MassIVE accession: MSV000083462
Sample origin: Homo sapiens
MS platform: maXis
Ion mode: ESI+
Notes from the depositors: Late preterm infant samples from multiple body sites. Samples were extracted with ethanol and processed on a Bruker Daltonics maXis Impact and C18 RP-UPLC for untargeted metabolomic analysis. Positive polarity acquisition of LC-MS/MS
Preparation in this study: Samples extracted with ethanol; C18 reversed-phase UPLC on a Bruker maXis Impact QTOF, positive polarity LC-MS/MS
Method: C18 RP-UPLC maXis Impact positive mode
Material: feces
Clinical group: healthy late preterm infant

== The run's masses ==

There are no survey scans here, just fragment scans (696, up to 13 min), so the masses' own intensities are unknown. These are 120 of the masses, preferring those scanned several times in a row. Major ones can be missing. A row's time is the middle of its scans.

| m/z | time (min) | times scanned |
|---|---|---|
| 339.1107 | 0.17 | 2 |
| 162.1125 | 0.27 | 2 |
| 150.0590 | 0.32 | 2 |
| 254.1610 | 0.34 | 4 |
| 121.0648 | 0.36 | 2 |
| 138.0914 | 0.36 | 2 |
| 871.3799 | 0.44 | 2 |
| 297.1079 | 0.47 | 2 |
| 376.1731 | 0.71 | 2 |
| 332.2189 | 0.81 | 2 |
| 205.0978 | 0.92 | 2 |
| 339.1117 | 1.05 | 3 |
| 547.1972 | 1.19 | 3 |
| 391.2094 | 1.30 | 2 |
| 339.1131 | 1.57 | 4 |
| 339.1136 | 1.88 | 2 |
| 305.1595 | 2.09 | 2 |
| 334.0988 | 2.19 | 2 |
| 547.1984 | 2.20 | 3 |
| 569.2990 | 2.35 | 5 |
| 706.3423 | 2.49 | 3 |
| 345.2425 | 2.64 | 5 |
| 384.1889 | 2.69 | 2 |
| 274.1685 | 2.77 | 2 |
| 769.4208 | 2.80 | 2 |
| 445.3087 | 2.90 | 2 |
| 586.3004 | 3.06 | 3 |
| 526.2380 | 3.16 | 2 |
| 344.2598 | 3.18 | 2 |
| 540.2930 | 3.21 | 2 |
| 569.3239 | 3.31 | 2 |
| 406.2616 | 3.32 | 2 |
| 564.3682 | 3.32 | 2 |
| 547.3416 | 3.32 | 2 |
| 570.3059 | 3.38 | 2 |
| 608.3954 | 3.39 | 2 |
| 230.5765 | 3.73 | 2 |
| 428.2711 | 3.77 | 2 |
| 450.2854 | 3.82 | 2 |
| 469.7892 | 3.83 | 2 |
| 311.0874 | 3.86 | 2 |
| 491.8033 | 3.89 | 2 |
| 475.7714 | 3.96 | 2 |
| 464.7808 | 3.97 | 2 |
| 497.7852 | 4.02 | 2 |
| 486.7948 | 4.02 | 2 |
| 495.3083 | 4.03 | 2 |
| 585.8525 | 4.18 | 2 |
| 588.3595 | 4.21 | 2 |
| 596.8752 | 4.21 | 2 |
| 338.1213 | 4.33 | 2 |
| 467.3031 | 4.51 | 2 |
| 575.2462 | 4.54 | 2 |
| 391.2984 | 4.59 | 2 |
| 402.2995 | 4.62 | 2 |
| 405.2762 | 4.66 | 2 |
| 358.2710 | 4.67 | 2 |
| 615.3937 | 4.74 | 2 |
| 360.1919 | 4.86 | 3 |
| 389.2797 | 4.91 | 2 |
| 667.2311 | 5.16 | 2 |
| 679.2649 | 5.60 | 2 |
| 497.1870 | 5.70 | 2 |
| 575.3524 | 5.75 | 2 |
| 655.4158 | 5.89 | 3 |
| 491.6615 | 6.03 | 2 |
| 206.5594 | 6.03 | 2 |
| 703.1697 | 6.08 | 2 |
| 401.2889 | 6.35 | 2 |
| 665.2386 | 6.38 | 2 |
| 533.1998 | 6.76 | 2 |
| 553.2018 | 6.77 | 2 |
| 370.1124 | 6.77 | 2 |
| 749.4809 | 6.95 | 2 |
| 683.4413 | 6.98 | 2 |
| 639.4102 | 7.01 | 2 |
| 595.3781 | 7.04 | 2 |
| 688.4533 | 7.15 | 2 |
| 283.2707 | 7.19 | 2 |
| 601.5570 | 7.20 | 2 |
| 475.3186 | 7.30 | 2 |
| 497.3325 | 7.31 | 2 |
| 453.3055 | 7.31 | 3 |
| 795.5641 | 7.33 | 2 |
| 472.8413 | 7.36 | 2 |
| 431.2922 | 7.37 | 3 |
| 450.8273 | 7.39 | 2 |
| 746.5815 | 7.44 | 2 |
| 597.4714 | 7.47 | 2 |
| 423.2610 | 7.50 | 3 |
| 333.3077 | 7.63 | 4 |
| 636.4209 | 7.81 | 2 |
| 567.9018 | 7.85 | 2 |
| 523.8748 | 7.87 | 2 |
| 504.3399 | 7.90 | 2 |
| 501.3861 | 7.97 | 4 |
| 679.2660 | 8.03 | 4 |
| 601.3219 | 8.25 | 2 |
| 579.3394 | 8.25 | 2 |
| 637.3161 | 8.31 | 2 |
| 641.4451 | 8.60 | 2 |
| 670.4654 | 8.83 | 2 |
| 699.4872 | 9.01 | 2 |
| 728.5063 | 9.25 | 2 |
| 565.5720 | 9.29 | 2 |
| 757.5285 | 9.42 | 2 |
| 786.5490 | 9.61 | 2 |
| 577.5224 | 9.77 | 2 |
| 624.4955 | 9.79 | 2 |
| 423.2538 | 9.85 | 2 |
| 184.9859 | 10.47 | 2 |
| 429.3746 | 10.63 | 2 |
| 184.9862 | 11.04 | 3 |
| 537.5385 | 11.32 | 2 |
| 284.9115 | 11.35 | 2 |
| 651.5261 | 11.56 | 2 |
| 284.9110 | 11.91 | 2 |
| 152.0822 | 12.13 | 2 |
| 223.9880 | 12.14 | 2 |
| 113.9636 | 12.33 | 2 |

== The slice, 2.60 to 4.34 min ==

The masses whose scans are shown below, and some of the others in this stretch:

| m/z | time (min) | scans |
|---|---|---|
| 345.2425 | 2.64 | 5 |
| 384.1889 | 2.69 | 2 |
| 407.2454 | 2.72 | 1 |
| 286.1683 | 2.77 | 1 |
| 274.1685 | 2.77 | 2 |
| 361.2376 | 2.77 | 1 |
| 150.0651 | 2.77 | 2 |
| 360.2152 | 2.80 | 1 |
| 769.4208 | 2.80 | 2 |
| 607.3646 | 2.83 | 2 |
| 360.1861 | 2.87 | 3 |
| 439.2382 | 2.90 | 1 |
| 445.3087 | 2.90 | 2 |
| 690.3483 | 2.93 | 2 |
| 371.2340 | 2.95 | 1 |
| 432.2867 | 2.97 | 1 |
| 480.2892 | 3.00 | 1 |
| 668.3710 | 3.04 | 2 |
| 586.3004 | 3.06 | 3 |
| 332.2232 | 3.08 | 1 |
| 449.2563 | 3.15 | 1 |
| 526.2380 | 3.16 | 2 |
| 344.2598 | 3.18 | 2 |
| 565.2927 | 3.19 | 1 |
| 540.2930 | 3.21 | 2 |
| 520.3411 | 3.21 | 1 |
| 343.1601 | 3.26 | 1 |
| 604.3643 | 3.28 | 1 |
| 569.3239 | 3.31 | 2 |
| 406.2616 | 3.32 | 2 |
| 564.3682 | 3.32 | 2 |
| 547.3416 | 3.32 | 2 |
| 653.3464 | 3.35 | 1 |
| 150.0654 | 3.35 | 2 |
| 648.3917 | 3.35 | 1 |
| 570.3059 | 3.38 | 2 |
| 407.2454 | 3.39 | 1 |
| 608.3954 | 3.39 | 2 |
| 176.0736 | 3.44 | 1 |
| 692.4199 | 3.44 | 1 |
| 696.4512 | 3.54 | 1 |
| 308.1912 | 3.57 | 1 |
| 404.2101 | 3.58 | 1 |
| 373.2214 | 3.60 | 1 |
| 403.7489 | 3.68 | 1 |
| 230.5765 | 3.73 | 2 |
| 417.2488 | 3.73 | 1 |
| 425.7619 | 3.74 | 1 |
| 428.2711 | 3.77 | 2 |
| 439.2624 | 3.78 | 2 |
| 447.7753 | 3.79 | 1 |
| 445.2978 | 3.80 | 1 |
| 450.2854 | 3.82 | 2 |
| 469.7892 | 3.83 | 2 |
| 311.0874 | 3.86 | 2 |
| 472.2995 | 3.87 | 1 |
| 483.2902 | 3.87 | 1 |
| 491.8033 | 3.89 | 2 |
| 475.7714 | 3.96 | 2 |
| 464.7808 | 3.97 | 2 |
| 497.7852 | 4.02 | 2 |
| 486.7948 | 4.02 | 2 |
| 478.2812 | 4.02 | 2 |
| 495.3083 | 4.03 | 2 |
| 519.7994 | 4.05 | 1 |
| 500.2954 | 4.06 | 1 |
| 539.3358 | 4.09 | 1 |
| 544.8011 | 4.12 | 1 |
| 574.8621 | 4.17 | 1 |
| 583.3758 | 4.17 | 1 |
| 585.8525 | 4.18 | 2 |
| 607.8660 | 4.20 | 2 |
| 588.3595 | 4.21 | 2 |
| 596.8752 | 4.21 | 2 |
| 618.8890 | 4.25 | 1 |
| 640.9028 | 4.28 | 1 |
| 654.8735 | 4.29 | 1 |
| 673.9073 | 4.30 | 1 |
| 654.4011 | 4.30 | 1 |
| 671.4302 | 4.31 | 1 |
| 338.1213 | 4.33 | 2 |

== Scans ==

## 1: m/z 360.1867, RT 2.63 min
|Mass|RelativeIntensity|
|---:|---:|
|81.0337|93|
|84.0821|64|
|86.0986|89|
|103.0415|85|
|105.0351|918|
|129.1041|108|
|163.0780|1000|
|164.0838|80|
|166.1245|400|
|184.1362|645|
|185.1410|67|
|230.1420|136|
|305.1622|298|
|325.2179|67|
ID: Fragments with one fitting formula: 129.1041 C6H13N2O+, 84.0821 C5H10N+.

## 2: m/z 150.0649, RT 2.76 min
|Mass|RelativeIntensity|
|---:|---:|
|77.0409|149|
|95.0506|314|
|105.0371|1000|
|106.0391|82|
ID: Ion formula probably C7H8N3O+. A better scan would help confirm this. Some main peaks are unassigned, so the spectrum may be mixed.

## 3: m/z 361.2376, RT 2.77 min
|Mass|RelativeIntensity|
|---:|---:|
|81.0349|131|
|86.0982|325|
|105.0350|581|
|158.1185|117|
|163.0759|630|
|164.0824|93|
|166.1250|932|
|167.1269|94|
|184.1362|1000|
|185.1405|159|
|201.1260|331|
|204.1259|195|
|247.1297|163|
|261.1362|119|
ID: Likely formula C17H32N2O6 ([M+H]+, ion C17H33N2O6+).

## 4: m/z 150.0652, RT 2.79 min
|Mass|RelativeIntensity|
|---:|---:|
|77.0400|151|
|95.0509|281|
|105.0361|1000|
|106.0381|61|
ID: Ion formula probably C7H8N3O+. A better scan would help confirm this. Some main peaks are unassigned, so the spectrum may be mixed.

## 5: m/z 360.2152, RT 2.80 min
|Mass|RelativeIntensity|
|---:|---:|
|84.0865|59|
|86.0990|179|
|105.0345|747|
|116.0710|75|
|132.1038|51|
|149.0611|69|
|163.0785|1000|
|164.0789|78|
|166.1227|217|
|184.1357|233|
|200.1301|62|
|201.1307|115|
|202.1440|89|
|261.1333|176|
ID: Ion formula C16H30N3O6+; adduct and structure open. A better scan would help confirm this.

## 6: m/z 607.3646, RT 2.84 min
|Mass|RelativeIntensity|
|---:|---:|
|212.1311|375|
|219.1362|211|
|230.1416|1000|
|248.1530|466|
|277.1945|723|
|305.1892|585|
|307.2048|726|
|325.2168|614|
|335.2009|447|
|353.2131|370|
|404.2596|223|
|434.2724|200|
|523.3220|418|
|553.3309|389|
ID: Tentative formulas, best first: C38H47N4O3+ 0.09. Precursor loses 3 H2O to 553.3309.

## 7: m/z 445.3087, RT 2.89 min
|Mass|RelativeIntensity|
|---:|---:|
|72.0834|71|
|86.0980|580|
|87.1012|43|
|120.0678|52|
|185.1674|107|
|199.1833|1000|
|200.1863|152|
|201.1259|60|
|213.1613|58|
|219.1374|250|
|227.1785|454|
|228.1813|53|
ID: Assigned ions: 219.1374 C14H19O2+, 213.1613 C11H21N2O2+, 185.1674 C10H21N2O+, 86.0980 C5H12N+. Likely formula C21H40N4O6 ([M+H]+, ion C21H41N4O6+).

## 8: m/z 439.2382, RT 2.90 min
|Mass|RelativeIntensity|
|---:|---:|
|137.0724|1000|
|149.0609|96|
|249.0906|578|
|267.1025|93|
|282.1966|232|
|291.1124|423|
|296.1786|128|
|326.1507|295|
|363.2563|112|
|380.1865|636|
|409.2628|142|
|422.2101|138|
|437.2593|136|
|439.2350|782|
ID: Tentative formulas, best first: C21H35N4O4S+ 0.44; C24H31N4O4+ 0.11. Precursor loses NH3 to 422.2101.

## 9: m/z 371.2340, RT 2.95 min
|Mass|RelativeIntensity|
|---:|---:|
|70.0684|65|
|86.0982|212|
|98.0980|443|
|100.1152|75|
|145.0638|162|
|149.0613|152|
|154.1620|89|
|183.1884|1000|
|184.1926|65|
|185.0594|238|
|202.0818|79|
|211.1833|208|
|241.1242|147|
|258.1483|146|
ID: Fragments with one fitting formula: 98.0980 C6H12N+, 86.0982 C5H12N+. Often a marker: 86.0982 (leucine or isoleucine immonium); isomers are possible.

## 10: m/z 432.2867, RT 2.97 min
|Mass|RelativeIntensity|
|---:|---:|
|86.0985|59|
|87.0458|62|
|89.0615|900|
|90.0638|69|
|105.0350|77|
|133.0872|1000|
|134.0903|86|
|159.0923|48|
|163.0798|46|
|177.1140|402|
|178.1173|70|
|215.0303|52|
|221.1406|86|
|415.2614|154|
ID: Assigned ions: 133.0872 C6H13O3+, 89.0615 C4H9O2+. Likely Nonaethylene glycol, OCCOCCOCCOCCOCCOCCOCCOCCOCCO (C18H38O10, [M+NH4]+). Class: Organooxygen compounds.
Ranked candidates for C18H38O10 [M+NH4]+:
  86% Nonaethylene glycol, OCCOCCOCCOCCOCCOCCOCCOCCOCCO
  14% something else

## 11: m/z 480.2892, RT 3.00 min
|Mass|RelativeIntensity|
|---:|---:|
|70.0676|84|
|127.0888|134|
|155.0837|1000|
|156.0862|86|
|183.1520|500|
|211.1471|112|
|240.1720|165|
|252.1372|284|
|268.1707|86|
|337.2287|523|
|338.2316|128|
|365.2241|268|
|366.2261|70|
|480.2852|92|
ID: Assigned ions: 337.2287 C22H29N2O+, 240.1720 C12H22N3O2+. Ion formula C23H38N5O6+; adduct and structure open. Some main peaks are unassigned, so the spectrum may be mixed.

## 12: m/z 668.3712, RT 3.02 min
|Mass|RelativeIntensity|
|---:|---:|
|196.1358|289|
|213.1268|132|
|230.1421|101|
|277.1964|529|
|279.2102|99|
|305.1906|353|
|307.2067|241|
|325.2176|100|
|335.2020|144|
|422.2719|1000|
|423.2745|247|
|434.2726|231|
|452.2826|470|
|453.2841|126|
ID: Tentative formulas, best first: C40H50N3O6+ 0.15.

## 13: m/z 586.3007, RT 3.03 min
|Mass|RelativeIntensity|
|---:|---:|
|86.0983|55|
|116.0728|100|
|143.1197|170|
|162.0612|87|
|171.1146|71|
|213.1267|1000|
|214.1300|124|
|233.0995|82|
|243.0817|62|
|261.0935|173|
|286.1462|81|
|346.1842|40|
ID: Fragments with one fitting formula: 143.1197 C7H15N2O+, 86.0983 C5H12N+.

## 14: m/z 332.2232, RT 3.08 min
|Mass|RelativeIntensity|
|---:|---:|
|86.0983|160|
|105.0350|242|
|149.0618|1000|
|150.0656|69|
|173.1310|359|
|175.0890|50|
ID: Ion formula probably C20H30NO3+. This spectrum alone may not be enough to confirm it.

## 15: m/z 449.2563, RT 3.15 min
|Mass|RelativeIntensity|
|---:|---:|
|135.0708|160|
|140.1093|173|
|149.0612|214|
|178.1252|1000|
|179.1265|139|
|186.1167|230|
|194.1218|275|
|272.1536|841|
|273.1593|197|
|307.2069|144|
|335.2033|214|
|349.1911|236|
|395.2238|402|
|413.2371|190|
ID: Precursor loses 2 H2O to 413.2371, 3 H2O to 395.2238.

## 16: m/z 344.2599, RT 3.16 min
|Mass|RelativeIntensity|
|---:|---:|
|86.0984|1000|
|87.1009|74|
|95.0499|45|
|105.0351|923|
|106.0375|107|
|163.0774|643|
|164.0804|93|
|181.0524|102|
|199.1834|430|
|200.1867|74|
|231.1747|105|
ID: Tentative formulas, best first: C22H34NO2+ 0.73. Top candidate: [M+H]+ of C22H33NO2. Fragments with one fitting formula: 86.0984 C5H12N+. Often a marker: 86.0984 (leucine or isoleucine immonium); isomers are possible.

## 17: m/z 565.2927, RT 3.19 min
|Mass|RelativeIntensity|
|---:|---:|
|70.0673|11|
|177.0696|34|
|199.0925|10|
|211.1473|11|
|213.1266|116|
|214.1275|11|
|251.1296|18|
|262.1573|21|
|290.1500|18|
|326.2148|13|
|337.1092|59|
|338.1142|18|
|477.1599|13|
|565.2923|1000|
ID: Ion formula probably C26H41N6O8+. A better scan would help confirm this.

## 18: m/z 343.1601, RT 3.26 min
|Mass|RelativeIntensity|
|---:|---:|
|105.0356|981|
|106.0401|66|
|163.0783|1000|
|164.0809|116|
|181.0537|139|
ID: Tentative formulas, best first: C18H23N4OS+ 0.24.

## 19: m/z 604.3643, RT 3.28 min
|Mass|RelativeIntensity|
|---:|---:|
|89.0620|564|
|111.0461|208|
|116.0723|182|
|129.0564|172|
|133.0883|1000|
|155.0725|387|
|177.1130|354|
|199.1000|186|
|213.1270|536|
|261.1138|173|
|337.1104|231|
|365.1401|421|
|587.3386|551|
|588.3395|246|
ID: Precursor loses NH3 to 587.3386. Fragments with one fitting formula: 116.0723 C5H10NO2+, 111.0461 C6H7O2+.

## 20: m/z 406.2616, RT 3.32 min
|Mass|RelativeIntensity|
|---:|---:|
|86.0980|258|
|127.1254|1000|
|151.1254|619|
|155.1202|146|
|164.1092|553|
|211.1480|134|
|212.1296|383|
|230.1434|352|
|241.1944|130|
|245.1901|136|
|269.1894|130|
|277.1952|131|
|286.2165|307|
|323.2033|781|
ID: Fragments with one fitting formula: 86.0980 C5H12N+. Often a marker: 86.0980 (leucine or isoleucine immonium); isomers are possible.

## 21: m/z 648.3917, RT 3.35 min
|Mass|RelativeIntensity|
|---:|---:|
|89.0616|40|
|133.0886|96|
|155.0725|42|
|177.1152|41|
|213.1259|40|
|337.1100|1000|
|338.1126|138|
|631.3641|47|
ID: Tentative formulas, best first: C39H54NO7+ 0.31.

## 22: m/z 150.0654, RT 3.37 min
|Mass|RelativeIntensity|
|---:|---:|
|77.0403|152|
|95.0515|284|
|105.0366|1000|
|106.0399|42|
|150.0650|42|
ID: Ion formula probably C7H8N3O+. A better scan would help confirm this. Some main peaks are unassigned, so the spectrum may be mixed.

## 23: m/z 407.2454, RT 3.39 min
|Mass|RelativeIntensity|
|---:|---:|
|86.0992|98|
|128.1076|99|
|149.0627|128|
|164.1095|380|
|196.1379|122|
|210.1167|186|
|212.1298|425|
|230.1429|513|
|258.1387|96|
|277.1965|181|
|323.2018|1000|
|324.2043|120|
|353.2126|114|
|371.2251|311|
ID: Precursor loses 2 H2O to 371.2251, 3 H2O to 353.2126.

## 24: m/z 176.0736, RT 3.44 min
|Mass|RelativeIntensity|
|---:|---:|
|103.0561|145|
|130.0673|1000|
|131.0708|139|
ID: Tentative formulas, best first: C7H14NO2S+ 0.70. Top candidate: [M+H]+ of C7H13NO2S. Under C7H14NO2S+: fragments: 130.0673 C6H12NS+, 103.0561 C5H11S+. Precursor loses CH2O2 to 130.0673.

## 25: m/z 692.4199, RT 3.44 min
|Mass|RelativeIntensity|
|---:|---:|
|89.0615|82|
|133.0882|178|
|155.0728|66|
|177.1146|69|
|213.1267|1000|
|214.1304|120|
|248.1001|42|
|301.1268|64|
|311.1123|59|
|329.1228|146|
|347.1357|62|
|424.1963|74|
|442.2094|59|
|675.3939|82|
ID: Fragments with one fitting formula: 89.0615 C4H9O2+.

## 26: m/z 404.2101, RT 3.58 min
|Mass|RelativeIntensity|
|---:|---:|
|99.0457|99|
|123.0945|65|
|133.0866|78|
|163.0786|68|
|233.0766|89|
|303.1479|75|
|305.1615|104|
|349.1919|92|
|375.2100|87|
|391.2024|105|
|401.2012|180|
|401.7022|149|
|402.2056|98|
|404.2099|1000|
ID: Unknown.

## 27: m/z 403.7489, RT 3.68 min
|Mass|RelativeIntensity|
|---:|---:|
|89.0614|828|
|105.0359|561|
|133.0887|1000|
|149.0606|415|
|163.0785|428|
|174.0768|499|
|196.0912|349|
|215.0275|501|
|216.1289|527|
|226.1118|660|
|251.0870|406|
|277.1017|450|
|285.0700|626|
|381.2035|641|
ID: Fragments with one fitting formula: 89.0614 C4H9O2+. Often a marker: 89.0614 (polyethylene glycol unit); isomers are possible.

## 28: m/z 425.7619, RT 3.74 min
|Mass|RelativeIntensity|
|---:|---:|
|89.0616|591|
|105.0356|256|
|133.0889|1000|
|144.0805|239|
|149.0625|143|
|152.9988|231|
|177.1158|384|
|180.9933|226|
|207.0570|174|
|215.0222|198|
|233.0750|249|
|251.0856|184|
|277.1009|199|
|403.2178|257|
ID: Fragments with one fitting formula: 89.0616 C4H9O2+. Often a marker: 89.0616 (polyethylene glycol unit); isomers are possible.

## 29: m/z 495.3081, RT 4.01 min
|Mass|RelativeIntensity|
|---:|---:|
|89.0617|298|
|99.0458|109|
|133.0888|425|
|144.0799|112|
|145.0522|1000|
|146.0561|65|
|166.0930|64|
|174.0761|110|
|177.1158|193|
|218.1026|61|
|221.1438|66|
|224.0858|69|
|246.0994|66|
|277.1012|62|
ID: Tentative formulas, best first: C26H43N2O7+ 0.08. Fragments with one fitting formula: 99.0458 C5H7O2+, 89.0617 C4H9O2+. Often a marker: 89.0617 (polyethylene glycol unit); isomers are possible.

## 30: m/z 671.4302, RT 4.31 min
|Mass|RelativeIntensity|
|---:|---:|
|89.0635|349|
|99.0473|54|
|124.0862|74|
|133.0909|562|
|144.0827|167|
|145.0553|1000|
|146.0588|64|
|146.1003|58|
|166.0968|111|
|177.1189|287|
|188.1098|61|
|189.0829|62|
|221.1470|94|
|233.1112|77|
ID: Ion formula probably C38H59N2O8+. This ion alone may not settle the call. Some main peaks are unassigned, so the spectrum may be mixed.

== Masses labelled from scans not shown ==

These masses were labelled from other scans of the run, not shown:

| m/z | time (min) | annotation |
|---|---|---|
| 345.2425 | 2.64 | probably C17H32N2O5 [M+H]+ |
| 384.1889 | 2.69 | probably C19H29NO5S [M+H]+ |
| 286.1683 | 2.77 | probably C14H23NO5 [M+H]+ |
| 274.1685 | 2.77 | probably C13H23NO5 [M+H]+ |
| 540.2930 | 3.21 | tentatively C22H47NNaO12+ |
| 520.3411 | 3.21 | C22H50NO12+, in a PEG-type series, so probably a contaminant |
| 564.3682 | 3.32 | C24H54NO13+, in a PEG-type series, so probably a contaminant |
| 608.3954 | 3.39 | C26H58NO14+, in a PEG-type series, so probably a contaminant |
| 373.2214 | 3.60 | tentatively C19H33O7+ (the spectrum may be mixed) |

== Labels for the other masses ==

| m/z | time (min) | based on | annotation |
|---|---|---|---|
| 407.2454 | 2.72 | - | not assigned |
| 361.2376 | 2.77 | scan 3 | probably C17H32N2O6 [M+H]+ |
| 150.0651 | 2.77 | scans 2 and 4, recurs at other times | tentatively C7H8N3O+ (the spectrum may be mixed) (perhaps background, or a peak's tail) |
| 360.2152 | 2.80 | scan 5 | probably C16H30N3O6+ |
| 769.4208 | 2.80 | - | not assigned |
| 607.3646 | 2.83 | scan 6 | not assigned |
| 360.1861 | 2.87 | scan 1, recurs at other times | not assigned (perhaps background, or a peak's tail) |
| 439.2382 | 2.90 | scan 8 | not assigned |
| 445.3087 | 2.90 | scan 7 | probably C21H40N4O6 [M+H]+ |
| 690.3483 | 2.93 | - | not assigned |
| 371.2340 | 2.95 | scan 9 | not assigned |
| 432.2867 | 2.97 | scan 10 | likely Nonaethylene glycol, C18H38O10 [M+NH4]+, usually a lab contaminant |
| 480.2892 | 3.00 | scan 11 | probably C23H38N5O6+ (the spectrum may be mixed) |
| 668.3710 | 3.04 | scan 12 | not assigned |
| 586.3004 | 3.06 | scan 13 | not assigned |
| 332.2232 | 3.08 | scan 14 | tentatively C20H30NO3+ |
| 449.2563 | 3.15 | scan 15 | not assigned |
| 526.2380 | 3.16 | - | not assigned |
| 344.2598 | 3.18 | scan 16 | not assigned |
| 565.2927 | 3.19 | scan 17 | tentatively C26H41N6O8+ |
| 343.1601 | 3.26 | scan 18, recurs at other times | not assigned (perhaps background, or a peak's tail) |
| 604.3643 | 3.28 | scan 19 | not assigned |
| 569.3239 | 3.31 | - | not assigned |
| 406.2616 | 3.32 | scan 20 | not assigned |
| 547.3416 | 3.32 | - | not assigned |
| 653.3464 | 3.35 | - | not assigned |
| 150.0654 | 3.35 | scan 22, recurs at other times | tentatively C7H8N3O+ (the spectrum may be mixed) (perhaps background, or a peak's tail) |
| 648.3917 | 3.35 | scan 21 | not assigned |
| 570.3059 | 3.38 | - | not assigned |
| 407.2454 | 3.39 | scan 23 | not assigned |
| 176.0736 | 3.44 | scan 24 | not assigned |
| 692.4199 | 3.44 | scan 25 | not assigned |
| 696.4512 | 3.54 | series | likely an ethoxylated polymer, one of a series with steps of C2H4O |
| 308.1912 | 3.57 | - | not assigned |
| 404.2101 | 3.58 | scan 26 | not assigned |
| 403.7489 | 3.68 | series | likely an ethoxylated polymer, one of a series with steps of C2H4O |
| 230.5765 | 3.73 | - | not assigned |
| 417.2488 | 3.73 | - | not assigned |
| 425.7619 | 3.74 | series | likely an ethoxylated polymer, one of a series with steps of C2H4O |
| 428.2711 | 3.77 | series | likely an ethoxylated polymer, one of a series with steps of C2H4O |
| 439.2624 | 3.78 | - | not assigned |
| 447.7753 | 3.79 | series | likely an ethoxylated polymer, one of a series with steps of C2H4O |
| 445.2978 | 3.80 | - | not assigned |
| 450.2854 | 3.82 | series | likely an ethoxylated polymer, one of a series with steps of C2H4O |
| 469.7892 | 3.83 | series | likely an ethoxylated polymer, one of a series with steps of C2H4O |
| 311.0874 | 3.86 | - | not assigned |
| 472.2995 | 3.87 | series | likely an ethoxylated polymer, one of a series with steps of C2H4O |
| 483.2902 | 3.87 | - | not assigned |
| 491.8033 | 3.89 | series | likely an ethoxylated polymer, one of a series with steps of C2H4O |
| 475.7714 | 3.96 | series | likely an ethoxylated polymer, one of a series with steps of C2H4O |
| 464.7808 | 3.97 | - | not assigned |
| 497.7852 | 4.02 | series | likely an ethoxylated polymer, one of a series with steps of C2H4O |
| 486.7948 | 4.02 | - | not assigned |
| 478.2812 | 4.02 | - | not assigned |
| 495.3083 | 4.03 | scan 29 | not assigned |
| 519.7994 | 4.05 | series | likely an ethoxylated polymer, one of a series with steps of C2H4O |
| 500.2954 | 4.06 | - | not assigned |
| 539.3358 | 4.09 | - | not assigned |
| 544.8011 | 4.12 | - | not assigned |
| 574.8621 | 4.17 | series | likely an ethoxylated polymer, one of a series with steps of C2H4O |
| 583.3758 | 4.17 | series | likely an ethoxylated polymer, one of a series with steps of C2H4O |
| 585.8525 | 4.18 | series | likely an ethoxylated polymer, one of a series with steps of C2H4O |
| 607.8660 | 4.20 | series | likely an ethoxylated polymer, one of a series with steps of C2H4O |
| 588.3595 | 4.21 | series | likely an ethoxylated polymer, one of a series with steps of C2H4O |
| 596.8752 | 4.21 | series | likely an ethoxylated polymer, one of a series with steps of C2H4O |
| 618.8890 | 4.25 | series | likely an ethoxylated polymer, one of a series with steps of C2H4O |
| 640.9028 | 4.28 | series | likely an ethoxylated polymer, one of a series with steps of C2H4O |
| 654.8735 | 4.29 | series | likely an ethoxylated polymer, one of a series with steps of C2H4O |
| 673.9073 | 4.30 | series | likely an ethoxylated polymer, one of a series with steps of C2H4O |
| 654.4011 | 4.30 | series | likely an ethoxylated polymer, one of a series with steps of C2H4O |
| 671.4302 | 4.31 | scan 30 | tentatively C38H59N2O8+ (the spectrum may be mixed) |
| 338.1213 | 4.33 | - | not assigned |